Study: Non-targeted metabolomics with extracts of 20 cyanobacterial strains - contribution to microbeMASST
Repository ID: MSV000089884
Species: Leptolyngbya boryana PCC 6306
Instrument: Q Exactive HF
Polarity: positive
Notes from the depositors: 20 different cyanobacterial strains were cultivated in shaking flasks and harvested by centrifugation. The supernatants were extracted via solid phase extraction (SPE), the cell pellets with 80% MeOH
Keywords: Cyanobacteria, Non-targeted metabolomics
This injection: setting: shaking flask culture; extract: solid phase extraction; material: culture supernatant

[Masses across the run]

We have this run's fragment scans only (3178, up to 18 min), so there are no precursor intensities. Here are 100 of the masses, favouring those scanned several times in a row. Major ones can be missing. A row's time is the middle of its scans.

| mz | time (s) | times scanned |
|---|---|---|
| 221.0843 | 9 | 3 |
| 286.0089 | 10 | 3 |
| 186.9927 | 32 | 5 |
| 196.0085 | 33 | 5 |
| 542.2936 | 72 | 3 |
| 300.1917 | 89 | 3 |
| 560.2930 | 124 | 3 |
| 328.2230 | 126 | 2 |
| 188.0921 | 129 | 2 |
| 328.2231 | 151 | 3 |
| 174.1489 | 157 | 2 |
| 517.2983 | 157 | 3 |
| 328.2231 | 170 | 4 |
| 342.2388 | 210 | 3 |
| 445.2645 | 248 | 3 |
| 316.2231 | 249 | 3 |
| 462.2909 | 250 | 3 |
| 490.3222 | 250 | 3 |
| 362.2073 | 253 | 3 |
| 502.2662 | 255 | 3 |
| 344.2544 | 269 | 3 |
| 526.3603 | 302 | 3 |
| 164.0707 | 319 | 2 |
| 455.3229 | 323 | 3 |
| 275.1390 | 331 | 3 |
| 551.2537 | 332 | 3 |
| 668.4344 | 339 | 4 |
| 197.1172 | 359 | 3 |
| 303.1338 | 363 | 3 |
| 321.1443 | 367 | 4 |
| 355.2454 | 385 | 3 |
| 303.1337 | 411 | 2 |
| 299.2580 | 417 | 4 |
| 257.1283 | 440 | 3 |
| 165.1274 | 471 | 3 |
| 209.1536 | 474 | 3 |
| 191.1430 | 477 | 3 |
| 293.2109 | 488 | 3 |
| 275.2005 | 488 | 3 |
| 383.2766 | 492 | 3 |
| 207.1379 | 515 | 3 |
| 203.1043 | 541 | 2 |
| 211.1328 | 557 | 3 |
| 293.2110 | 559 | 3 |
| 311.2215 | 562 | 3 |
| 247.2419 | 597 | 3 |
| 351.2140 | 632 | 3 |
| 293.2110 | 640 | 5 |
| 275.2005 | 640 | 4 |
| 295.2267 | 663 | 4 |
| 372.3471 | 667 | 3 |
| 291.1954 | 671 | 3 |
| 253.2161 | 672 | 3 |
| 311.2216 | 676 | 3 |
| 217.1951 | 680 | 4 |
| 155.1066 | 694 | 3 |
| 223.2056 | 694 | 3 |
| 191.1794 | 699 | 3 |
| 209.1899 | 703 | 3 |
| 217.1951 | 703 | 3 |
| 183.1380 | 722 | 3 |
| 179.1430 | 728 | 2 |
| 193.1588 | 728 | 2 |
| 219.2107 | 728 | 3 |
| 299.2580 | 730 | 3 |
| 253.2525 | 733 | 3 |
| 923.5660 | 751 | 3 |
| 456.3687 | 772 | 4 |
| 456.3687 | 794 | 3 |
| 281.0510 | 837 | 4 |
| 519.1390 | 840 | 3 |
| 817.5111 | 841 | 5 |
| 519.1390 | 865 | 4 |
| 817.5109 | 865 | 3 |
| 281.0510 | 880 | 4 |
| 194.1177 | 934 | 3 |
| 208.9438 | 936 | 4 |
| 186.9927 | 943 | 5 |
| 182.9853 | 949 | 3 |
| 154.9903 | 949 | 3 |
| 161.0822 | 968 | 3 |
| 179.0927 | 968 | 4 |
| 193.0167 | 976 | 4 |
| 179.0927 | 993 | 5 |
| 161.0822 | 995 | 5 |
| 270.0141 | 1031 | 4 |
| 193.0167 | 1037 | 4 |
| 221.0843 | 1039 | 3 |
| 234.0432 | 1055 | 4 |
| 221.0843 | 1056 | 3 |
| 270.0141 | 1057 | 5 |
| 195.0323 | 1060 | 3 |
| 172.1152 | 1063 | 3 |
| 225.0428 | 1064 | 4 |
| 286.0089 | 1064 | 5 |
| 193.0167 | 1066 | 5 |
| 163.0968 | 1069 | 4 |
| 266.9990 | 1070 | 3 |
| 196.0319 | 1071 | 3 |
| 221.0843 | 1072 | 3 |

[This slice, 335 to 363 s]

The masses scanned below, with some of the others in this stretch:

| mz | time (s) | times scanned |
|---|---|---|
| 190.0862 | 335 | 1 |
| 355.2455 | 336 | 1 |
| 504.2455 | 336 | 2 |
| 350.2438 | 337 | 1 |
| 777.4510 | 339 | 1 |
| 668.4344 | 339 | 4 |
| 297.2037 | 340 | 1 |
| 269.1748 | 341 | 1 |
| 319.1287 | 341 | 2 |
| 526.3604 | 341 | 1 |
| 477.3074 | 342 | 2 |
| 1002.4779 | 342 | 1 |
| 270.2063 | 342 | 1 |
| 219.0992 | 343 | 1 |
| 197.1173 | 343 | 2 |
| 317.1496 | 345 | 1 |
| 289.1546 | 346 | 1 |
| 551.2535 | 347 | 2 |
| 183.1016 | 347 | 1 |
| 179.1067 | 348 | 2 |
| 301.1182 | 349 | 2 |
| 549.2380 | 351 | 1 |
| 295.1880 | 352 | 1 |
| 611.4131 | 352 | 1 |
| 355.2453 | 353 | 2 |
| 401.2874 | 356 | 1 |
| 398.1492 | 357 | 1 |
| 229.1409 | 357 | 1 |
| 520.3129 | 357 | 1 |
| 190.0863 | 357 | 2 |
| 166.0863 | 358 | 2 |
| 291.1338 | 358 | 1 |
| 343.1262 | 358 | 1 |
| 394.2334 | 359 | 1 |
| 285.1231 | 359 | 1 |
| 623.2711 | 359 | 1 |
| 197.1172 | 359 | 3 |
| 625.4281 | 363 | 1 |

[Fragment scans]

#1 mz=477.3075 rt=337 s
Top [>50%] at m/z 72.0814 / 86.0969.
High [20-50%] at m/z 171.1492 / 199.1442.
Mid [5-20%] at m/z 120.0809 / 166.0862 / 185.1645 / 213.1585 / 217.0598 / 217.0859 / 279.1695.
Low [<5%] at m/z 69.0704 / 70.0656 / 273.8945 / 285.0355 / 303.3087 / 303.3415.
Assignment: Ion C25H41N4O5+, likely [M+H]+ of C25H40N4O5; structure open. Class: Polypeptides.
Candidates for C25H40N4O5 [M+H]+, with the chance of each: CC(C)CC(NC(=O)C(NC(=O)C(N)C(C)C)C(C)C)C(=O)NC(Cc1ccccc1)C(=O)O (in silico) (0.17); something else (0.83)
Peak formulas, by exact mass: 70.0656 C4H8N+; 72.0814 C4H10N+; 86.0969 C5H12N+; 120.0809 C8H10N+; 166.0862 C9H12NO2+; 171.1492 C9H19N2O+; 185.1645 C10H21N2O+; 199.1442 C10H19N2O2+; 217.0859 C13H13O3+

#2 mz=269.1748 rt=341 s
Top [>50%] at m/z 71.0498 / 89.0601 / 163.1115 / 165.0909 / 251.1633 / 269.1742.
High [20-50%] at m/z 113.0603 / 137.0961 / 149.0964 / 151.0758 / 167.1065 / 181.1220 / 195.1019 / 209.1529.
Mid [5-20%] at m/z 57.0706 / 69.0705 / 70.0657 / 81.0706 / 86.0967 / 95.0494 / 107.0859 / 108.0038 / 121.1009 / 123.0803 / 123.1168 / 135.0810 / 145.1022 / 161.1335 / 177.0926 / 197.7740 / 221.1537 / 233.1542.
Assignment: Neutral losses: 2 H2O to 233.1542, C6H10O4 to 123.1168. By mass alone: 151.0758 C9H11O2+, 149.0964 C10H13O+, 137.0961 C9H13O+, 135.0810 C9H11O+, 123.1168 C9H15+, 113.0603 C6H9O2+, 107.0859 C8H11+, 95.0494 C6H7O+, 89.0601 C4H9O2+, 86.0967 C5H12N+, 71.0498 C4H7O+, 70.0657 C4H8N+, 69.0705 C5H9+. Often a marker: 89.0601 (polyethylene glycol unit), 86.0967 (leucine or isoleucine immonium), 70.0657 (proline immonium); isomers are possible.

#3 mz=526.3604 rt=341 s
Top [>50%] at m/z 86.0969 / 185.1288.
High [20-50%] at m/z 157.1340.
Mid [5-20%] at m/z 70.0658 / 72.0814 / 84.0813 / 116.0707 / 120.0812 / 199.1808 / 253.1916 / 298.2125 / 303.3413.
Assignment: Ion C26H48N5O6+, likely [M+H]+ of C26H47N5O6; structure open. Class: Polypeptides.
Peak formulas, by exact mass: 70.0658 C4H8N+; 72.0814 C4H10N+; 84.0813 C5H10N+; 86.0969 C5H12N+; 116.0707 C5H10NO2+; 120.0812 C8H10N+; 157.1340 C8H17N2O+; 185.1288 C9H17N2O2+; 199.1808 C11H23N2O+; 253.1916 C14H25N2O2+; 298.2125 C15H28N3O3+

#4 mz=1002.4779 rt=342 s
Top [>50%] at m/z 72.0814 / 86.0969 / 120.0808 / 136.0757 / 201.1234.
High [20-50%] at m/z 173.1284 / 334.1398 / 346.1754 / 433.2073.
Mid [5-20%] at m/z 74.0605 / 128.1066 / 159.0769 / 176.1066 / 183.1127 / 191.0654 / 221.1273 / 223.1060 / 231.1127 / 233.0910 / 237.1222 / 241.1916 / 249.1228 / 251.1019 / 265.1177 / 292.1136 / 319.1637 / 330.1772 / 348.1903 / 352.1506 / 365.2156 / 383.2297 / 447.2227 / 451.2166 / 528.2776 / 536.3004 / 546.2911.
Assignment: By mass alone: 173.1284 C8H17N2O2+, 159.0769 C6H11N2O3+, 136.0757 C8H10NO+, 120.0808 C8H10N+, 86.0969 C5H12N+, 74.0605 C3H8NO+, 72.0814 C4H10N+. Often a marker: 136.0757 (tyrosine immonium), 120.0808 (phenylalanine immonium), 86.0969 (leucine or isoleucine immonium); isomers are possible.

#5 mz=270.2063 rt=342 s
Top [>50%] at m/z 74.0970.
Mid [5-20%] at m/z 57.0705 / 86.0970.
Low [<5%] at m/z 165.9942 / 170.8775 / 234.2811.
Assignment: Ion C15H28NO3+, likely [M+H]+ of C15H27NO3; structure open.
Peak formulas, by exact mass: 57.0705 C4H9+; 74.0970 C4H12N+ (loss of C11H16O3); 86.0970 C5H12N+ (loss of C10H16O3)

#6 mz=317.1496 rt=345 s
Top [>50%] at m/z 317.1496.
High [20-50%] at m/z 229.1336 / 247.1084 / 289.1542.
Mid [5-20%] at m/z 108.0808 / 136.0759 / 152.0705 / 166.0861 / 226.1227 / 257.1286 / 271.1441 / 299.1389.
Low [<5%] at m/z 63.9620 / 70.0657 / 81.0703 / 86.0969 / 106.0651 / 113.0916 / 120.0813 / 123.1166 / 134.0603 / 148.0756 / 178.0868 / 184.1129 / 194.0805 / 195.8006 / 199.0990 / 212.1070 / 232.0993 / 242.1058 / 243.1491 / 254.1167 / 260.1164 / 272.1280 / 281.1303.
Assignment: Ion C17H21N2O4+, likely [M+H]+ of C17H20N2O4; structure open.
Peak formulas, by exact mass: 70.0657 C4H8N+; 81.0703 C6H9+; 86.0969 C5H12N+; 106.0651 C7H8N+; 108.0808 C7H10N+; 120.0813 C8H10N+ (loss of C9H11NO4); 123.1166 C9H15+ (loss of C8H6N2O4); 134.0603 C8H8NO+ (loss of C9H13NO3); 136.0759 C8H10NO+ (loss of C9H11NO3); 148.0756 C9H10NO+ (loss of C8H11NO3); 152.0705 C8H10NO2+ (loss of C9H11NO2); 166.0861 C9H12NO2+ (loss of C8H9NO2); 178.0868 C10H12NO2+ (loss of C7H9NO2); 184.1129 C13H14N+ (loss of C4H7NO4); 212.1070 C14H14NO+ (loss of C3H7NO3); 226.1227 C15H16NO+ (loss of C2H5NO3); 229.1336 C14H17N2O+ (loss of C3H4O3); 243.1491 C15H19N2O+ (loss of C2H2O3); 247.1084 C13H15N2O3+ (loss of C4H6O); 257.1286 C15H17N2O2+ (loss of C2H4O2); 271.1441 C16H19N2O2+ (loss of CH2O2); 272.1280 C16H18NO3+ (loss of CH3NO); 299.1389 C17H19N2O3+ (loss of H2O); 317.1496 C17H21N2O4+ (precursor)

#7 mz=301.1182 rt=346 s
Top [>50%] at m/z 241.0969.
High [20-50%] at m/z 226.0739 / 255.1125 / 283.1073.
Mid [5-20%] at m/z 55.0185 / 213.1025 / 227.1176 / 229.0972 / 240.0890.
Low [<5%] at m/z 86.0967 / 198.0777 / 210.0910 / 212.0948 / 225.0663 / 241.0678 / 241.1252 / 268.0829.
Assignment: Ion C16H17N2O4+, likely [M+H]+ of C16H16N2O4; structure open.
Candidates for C16H16N2O4 [M+H]+, with the chance of each: C=CC1=C(C)C(=CC2=NC(=O)C(CCC(=O)O)=C2C)NC1=O (0.14); something else (0.86)
Peak formulas, by exact mass: 55.0185 C3H3O+; 213.1025 C13H13N2O+ (loss of C3H4O3); 226.0739 C13H10N2O2+•; 227.1176 C14H15N2O+ (loss of C2H2O3); 229.0972 C13H13N2O2+ (loss of C3H4O2); 241.0969 C14H13N2O2+ (loss of C2H4O2)

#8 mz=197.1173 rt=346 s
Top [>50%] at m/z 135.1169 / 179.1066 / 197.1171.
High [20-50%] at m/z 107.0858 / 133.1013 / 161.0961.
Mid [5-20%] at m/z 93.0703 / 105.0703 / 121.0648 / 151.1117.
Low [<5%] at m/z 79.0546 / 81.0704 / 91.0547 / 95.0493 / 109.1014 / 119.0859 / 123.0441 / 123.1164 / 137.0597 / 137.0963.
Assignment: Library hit: Loliolide; C11H16O3; [M+H]+; C1=C2C(C)(C)CC(O)CC2(C)OC1=O. Compound class: Organoheterocyclic compounds / Benzofurans.
Peak formulas, by exact mass: 79.0546 C6H7+ (loss of C5H10O3); 81.0704 C6H9+ (loss of C5H8O3); 91.0547 C7H7+ (loss of C4H10O3); 93.0703 C7H9+ (loss of C4H8O3); 95.0493 C6H7O+ (loss of C5H10O2); 105.0703 C8H9+ (loss of C3H8O3); 107.0858 C8H11+ (loss of C3H6O3); 109.1014 C8H13+ (loss of C3H4O3); 119.0859 C9H11+ (loss of C2H6O3); 121.0648 C8H9O+ (loss of C3H8O2); 123.0441 C7H7O2+ (loss of C4H10O); 123.1164 C9H15+ (loss of C2H2O3); 133.1013 C10H13+ (loss of CH2O2 + H2O); 135.1169 C10H15+ (loss of CH2O3); 137.0597 C8H9O2+ (loss of C3H8O); 137.0963 C9H13O+ (loss of C2H4O2); 151.1117 C10H15O+ (loss of CH2O2); 161.0961 C11H13O+ (loss of 2 H2O); 179.1066 C11H15O2+ (loss of H2O); 197.1171 C11H17O3+ (precursor)

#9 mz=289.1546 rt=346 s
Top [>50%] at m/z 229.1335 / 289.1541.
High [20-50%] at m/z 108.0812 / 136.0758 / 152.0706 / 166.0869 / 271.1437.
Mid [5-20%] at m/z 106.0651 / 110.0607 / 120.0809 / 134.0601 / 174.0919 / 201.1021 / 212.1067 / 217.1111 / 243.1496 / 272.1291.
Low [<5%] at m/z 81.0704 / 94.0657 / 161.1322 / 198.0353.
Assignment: Ion C16H21N2O3+, likely [M+H]+ of C16H20N2O3; structure open.
Peak formulas, by exact mass: 81.0704 C6H9+; 94.0657 C6H8N+ (loss of C10H13NO3); 106.0651 C7H8N+ (loss of C9H13NO3); 108.0812 C7H10N+ (loss of C9H11NO3); 110.0607 C6H8NO+ (loss of C10H13NO2); 120.0809 C8H10N+ (loss of C8H11NO3); 134.0601 C8H8NO+ (loss of C8H13NO2); 136.0758 C8H10NO+ (loss of C8H11NO2); 152.0706 C8H10NO2+ (loss of C8H11NO); 161.1322 C12H17+ (loss of C4H4N2O3); 166.0869 C9H12NO2+ (loss of C7H9NO); 174.0919 C11H12NO+ (loss of C5H9NO2); 201.1021 C12H13N2O+ (loss of C4H8O2); 212.1067 C14H14NO+ (loss of C2H7NO2); 229.1335 C14H17N2O+ (loss of C2H4O2); 243.1496 C15H19N2O+ (loss of CH2O2); 272.1291 C16H18NO3+ (loss of NH3); 289.1541 C16H21N2O3+ (precursor)

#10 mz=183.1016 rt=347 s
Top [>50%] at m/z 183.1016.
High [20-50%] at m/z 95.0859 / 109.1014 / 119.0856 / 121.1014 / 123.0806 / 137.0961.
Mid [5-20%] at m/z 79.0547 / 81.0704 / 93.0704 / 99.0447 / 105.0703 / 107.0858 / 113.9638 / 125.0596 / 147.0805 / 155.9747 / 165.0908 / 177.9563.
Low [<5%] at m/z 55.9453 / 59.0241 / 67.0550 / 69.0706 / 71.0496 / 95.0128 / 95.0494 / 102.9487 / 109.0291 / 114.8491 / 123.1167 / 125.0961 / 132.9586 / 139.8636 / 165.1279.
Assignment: Ion C10H15O3+, likely [M+H]+ of C10H14O3; structure open.
Peak formulas, by exact mass: 67.0550 C5H7+ (loss of C5H8O3); 69.0706 C5H9+ (loss of C5H6O3); 71.0496 C4H7O+ (loss of C6H8O2); 79.0547 C6H7+ (loss of C4H8O3); 81.0704 C6H9+ (loss of C4H6O3); 93.0704 C7H9+ (loss of C3H6O3); 95.0128 C5H3O2+ (loss of C5H12O); 95.0494 C6H7O+ (loss of C4H8O2); 95.0859 C7H11+ (loss of C3H4O3); 99.0447 C5H7O2+ (loss of C5H8O); 105.0703 C8H9+ (loss of C2H6O3); 107.0858 C8H11+ (loss of C2H4O3); 109.0291 C6H5O2+ (loss of C4H10O); 109.1014 C8H13+ (loss of C2H2O3); 119.0856 C9H11+ (loss of CH2O2 + H2O); 121.1014 C9H13+ (loss of CH2O3); 123.0806 C8H11O+ (loss of C2H4O2); 125.0596 C7H9O2+ (loss of C3H6O); 125.0961 C8H13O+ (loss of C2H2O2); 137.0961 C9H13O+ (loss of CH2O2); 147.0805 C10H11O+ (loss of 2 H2O); 165.0908 C10H13O2+ (loss of H2O); 183.1016 C10H15O3+ (precursor)

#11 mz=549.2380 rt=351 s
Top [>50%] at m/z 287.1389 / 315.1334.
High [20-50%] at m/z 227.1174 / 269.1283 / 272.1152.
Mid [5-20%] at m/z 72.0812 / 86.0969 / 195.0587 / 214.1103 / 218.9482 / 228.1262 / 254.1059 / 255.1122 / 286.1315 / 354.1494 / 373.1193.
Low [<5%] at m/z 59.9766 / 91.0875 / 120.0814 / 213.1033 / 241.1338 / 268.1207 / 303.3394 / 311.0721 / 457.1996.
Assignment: By mass alone: 86.0969 C5H12N+, 72.0812 C4H10N+. Formula candidates: C26H37N4O7S+, score 0.09.

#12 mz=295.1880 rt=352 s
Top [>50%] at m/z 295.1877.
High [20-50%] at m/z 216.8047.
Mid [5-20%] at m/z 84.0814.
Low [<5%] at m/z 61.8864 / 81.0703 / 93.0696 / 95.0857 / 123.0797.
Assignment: By mass alone: 95.0857 C7H11+, 84.0814 C5H10N+, 81.0703 C6H9+. Often a marker: 84.0814 (lysine or pipecolate immonium); isomers are possible.

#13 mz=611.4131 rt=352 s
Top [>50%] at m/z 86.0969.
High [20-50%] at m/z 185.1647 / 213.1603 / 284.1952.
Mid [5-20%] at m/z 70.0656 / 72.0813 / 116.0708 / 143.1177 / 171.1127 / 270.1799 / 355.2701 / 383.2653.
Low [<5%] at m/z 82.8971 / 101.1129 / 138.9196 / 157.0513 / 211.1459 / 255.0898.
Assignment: Ion C30H55N6O7+, likely [M+H]+ of C30H54N6O7; structure open.
Candidates, with the chance of each: CCC(C)C(NC(=O)C(CC(C)C)NC(=O)CNC(=O)C(CC(C)C)NC(=O)C(N)C(C)C)C(=O)N1CCCC1C(=O)O as [M+H]+ (in silico) (0.12); Destruxin B, CCC(C)C1N=C(O)C2CCCN2C(=O)C(CC(C)C)OC(=O)CCN=C(O)C(C)N(C)C(=O)C(C(C)C)N(C)C1=O as [M+NH4]+ (0.05); something else (0.83)
Peak formulas, by exact mass: 70.0656 C4H8N+; 72.0813 C4H10N+; 86.0969 C5H12N+; 116.0708 C5H10NO2+; 143.1177 C7H15N2O+; 171.1127 C8H15N2O2+; 185.1647 C10H21N2O+; 213.1603 C11H21N2O2+; 383.2653 C19H35N4O4+

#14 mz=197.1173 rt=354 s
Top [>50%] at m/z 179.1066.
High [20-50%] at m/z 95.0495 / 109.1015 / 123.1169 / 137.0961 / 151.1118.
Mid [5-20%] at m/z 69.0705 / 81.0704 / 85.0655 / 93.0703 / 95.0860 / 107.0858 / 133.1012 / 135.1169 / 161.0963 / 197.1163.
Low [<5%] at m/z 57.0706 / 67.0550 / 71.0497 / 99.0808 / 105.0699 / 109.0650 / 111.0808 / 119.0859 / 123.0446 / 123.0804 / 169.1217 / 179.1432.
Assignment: [M+H]+ of C11H16O3; best candidate, uncertain: Loliolide, CC1(C)CC(O)CC2(C)OC(=O)C=C12. Class: Benzofurans.
Candidates for C11H16O3 [M+H]+, with the chance of each: Loliolide, CC1(C)CC(O)CC2(C)OC(=O)C=C12 (0.66); something else (0.34)
Peak formulas, by exact mass: 69.0705 C5H9+ (loss of C6H8O3); 81.0704 C6H9+ (loss of C5H8O3); 85.0655 C5H9O+ (loss of C6H8O2); 93.0703 C7H9+ (loss of C4H8O3); 95.0495 C6H7O+ (loss of C5H10O2); 95.0860 C7H11+ (loss of C4H6O3); 105.0699 C8H9+ (loss of C3H8O3); 107.0858 C8H11+ (loss of C3H6O3); 109.0650 C7H9O+ (loss of C4H8O2); 109.1015 C8H13+ (loss of C3H4O3); 123.0804 C8H11O+ (loss of C3H6O2); 123.1169 C9H15+ (loss of C2H2O3); 133.1012 C10H13+ (loss of CH2O2 + H2O); 135.1169 C10H15+ (loss of CH2O3); 137.0961 C9H13O+ (loss of C2H4O2); 151.1118 C10H15O+ (loss of CH2O2); 161.0963 C11H13O+ (loss of 2 H2O); 179.1066 C11H15O2+ (loss of H2O); 197.1163 C11H17O3+ (precursor)

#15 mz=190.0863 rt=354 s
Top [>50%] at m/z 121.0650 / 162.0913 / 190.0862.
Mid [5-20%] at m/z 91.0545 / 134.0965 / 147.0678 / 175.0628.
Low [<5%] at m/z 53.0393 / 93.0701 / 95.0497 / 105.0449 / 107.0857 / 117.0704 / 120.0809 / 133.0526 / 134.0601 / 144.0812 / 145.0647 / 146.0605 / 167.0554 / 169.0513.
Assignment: Ion formula C11H12NO2+; adduct and structure open.
Peak formulas, by exact mass: 53.0393 C4H5+ (loss of C7H7NO2); 91.0545 C7H7+ (loss of C4H5NO2); 95.0497 C6H7O+ (loss of C5H5NO); 117.0704 C9H9+ (loss of C2H3NO2); 121.0650 C8H9O+ (loss of C3H3NO); 134.0965 C9H12N+ (loss of C2O2); 147.0678 C9H9NO+•; 162.0913 C10H12NO+ (loss of CO); 190.0862 C11H12NO2+ (precursor)

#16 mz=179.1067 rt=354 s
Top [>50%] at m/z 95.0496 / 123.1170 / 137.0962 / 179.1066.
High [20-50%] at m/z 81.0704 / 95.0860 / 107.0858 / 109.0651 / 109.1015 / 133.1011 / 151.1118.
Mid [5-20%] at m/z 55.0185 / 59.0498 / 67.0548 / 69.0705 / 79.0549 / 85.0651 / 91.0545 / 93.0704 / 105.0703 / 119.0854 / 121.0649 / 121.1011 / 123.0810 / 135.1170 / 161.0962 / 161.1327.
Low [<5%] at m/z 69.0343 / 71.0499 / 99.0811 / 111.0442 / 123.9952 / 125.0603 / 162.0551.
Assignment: Comes out with scan 8, and the two masses fit one molecule, C11H16O3, as [M+H]+ there and [M+H-H2O]+ here. The ion is then C11H15O2+.
Peak formulas, by exact mass: 55.0185 C3H3O+ (loss of C8H12O); 59.0498 C3H7O+ (loss of C8H8O); 67.0548 C5H7+ (loss of C6H8O2); 69.0705 C5H9+ (loss of C6H6O2); 79.0549 C6H7+ (loss of C5H8O2); 81.0704 C6H9+ (loss of C5H6O2); 85.0651 C5H9O+ (loss of C6H6O); 91.0545 C7H7+ (loss of C4H8O2); 93.0704 C7H9+ (loss of C4H6O2); 95.0496 C6H7O+ (loss of C5H8O); 95.0860 C7H11+ (loss of C4H4O2); 105.0703 C8H9+ (loss of C3H6O2); 107.0858 C8H11+ (loss of C3H4O2); 109.0651 C7H9O+ (loss of C4H6O); 109.1015 C8H13+ (loss of C3H2O2); 111.0442 C6H7O2+ (loss of C5H8); 119.0854 C9H11+ (loss of C2H4O2); 121.0649 C8H9O+ (loss of C3H6O); 121.1011 C9H13+ (loss of C2H2O2); 123.0810 C8H11O+ (loss of C3H4O); 123.1170 C9H15+ (loss of C2O2); 125.0603 C7H9O2+ (loss of C4H6); 133.1011 C10H13+ (loss of CH2O2); 135.1170 C10H15+ (loss of CO2); 137.0962 C9H13O+ (loss of C2H2O); 151.1118 C10H15O+ (loss of CO); 161.0962 C11H13O+ (loss of H2O); 179.1066 C11H15O2+ (precursor)

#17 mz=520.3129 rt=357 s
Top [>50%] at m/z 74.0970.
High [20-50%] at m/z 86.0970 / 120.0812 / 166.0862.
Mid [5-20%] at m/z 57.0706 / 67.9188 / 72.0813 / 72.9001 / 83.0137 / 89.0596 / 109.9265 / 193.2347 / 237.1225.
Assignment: Ion formula probably C26H42N5O6+. This scan alone may not settle the call.
Peak formulas, by exact mass: 57.0706 C4H9+; 72.0813 C4H10N+; 74.0970 C4H12N+; 83.0137 C4H3O2+; 86.0970 C5H12N+; 120.0812 C8H10N+; 166.0862 C9H12NO2+

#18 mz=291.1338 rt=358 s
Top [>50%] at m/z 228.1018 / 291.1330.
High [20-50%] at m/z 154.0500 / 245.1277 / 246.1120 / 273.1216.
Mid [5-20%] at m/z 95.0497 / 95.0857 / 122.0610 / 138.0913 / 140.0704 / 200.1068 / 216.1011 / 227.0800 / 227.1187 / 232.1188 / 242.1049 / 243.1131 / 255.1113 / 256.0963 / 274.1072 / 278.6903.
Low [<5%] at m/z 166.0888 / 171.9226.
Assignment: Neutral losses: NH3 to 274.1072, H2O + NH3 to 256.0963, CH3NO to 246.1120, CH2O2 + H2O to 227.1187. By mass alone: 154.0500 C7H8NO3+, 138.0913 C8H12NO+, 95.0857 C7H11+, 95.0497 C6H7O+.

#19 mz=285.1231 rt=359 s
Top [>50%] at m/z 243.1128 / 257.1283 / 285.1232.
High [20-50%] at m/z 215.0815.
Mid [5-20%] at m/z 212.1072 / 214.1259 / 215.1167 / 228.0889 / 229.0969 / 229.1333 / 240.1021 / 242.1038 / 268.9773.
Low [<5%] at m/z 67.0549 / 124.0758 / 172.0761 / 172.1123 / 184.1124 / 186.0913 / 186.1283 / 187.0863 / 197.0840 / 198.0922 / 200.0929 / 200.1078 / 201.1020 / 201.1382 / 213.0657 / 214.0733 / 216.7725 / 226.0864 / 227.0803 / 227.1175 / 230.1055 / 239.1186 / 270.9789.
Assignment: Ion formula C16H17N2O3+; adduct and structure open.
Candidates for C16H16N2O3 [M+H]+, with the chance of each: CCCc1cc(=O)[nH]c2c1C(=O)C1=C(NC=CC1C)C2=O (0.06); CCC1=C(C)C(=O)n2c1cc1c(C)c(C=O)c(C)n1c2=O (0.04); something else (0.90)
Peak formulas, by exact mass: 67.0549 C5H7+; 124.0758 C7H10NO+ (loss of C9H7NO2); 184.1124 C13H14N+ (loss of C3H3NO3); 198.0922 C13H12NO+ (loss of C3H5NO2); 200.1078 C13H14NO+ (loss of C3H3NO2); 212.1072 C14H14NO+ (loss of C2H3NO2); 213.0657 C12H9N2O2+ (loss of C4H8O); 215.0815 C12H11N2O2+ (loss of C4H6O); 226.0864 C14H12NO2+ (loss of C2H5NO); 229.0969 C13H13N2O2+ (loss of C3H4O); 229.1333 C14H17N2O+ (loss of C2O2); 239.1186 C15H15N2O+ (loss of CH2O2); 240.1021 C15H14NO2+ (loss of CH3NO); 243.1128 C14H15N2O2+ (loss of C2H2O); 257.1283 C15H17N2O2+ (loss of CO); 285.1232 C16H17N2O3+ (precursor)

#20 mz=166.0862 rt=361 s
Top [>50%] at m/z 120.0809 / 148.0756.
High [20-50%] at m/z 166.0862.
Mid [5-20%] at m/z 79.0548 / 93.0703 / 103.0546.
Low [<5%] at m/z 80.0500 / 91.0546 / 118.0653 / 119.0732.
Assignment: Ion C9H12NO2+, likely [M+H]+ of C9H11NO2; structure open.
Peak formulas, by exact mass: 79.0548 C6H7+ (loss of C3H5NO2); 93.0703 C7H9+ (loss of C2H3NO2); 103.0546 C8H7+ (loss of CH5NO2); 120.0809 C8H10N+ (loss of CH2O2); 148.0756 C9H10NO+ (loss of H2O); 166.0862 C9H12NO2+ (precursor)

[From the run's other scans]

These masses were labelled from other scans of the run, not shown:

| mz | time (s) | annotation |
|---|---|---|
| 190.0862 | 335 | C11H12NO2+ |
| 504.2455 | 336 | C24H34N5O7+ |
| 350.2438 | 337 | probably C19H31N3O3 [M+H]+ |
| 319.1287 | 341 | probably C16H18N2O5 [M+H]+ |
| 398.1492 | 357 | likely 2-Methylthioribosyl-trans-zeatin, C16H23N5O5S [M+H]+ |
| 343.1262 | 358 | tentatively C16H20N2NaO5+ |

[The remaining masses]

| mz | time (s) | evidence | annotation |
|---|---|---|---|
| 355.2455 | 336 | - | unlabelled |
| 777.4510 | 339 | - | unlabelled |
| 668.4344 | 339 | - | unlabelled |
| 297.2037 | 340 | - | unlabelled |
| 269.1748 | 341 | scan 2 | unlabelled |
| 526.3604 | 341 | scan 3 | probably C26H47N5O6 [M+H]+ |
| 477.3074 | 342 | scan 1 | probably C25H40N4O5 [M+H]+ |
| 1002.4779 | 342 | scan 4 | unlabelled |
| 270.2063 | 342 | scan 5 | probably C15H27NO3 [M+H]+ |
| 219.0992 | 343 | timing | probably [M+Na]+ of the molecule that gives 197.1173 (putatively Loliolide) |
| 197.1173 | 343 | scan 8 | putatively Loliolide, C11H16O3 [M+H]+ |
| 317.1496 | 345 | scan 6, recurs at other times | probably C17H20N2O4 [M+H]+ (perhaps background, or a peak's tail) |
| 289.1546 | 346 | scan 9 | probably C16H20N2O3 [M+H]+ |
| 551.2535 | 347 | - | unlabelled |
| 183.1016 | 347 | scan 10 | probably C10H14O3 [M+H]+ |
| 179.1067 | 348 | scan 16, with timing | probably [M+H-H2O]+ of the molecule that gives 197.1173 (putatively Loliolide) |
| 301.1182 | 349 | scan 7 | probably C16H16N2O4 [M+H]+ |
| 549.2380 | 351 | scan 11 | unlabelled |
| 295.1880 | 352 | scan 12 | unlabelled |
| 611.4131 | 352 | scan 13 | probably C30H54N6O7 [M+H]+ |
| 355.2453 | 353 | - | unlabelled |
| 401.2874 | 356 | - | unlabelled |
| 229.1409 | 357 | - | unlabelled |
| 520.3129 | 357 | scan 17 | tentatively C26H42N5O6+ |
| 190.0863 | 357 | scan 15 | C11H12NO2+ |
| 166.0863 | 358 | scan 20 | probably C9H11NO2 [M+H]+ |
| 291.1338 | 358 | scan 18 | unlabelled |
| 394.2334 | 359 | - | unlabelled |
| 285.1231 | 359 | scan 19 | C16H17N2O3+ |
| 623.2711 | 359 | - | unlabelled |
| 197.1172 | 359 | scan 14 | tentatively Loliolide, C11H16O3 [M+H]+ |
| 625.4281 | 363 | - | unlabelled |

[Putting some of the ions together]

- At 343 s, 3 masses probably come from one molecule, putatively Loliolide (C11H16O3): 197.1173 [M+H]+, 219.0992 [M+Na]+ and 179.1067 [M+H-H2O]+.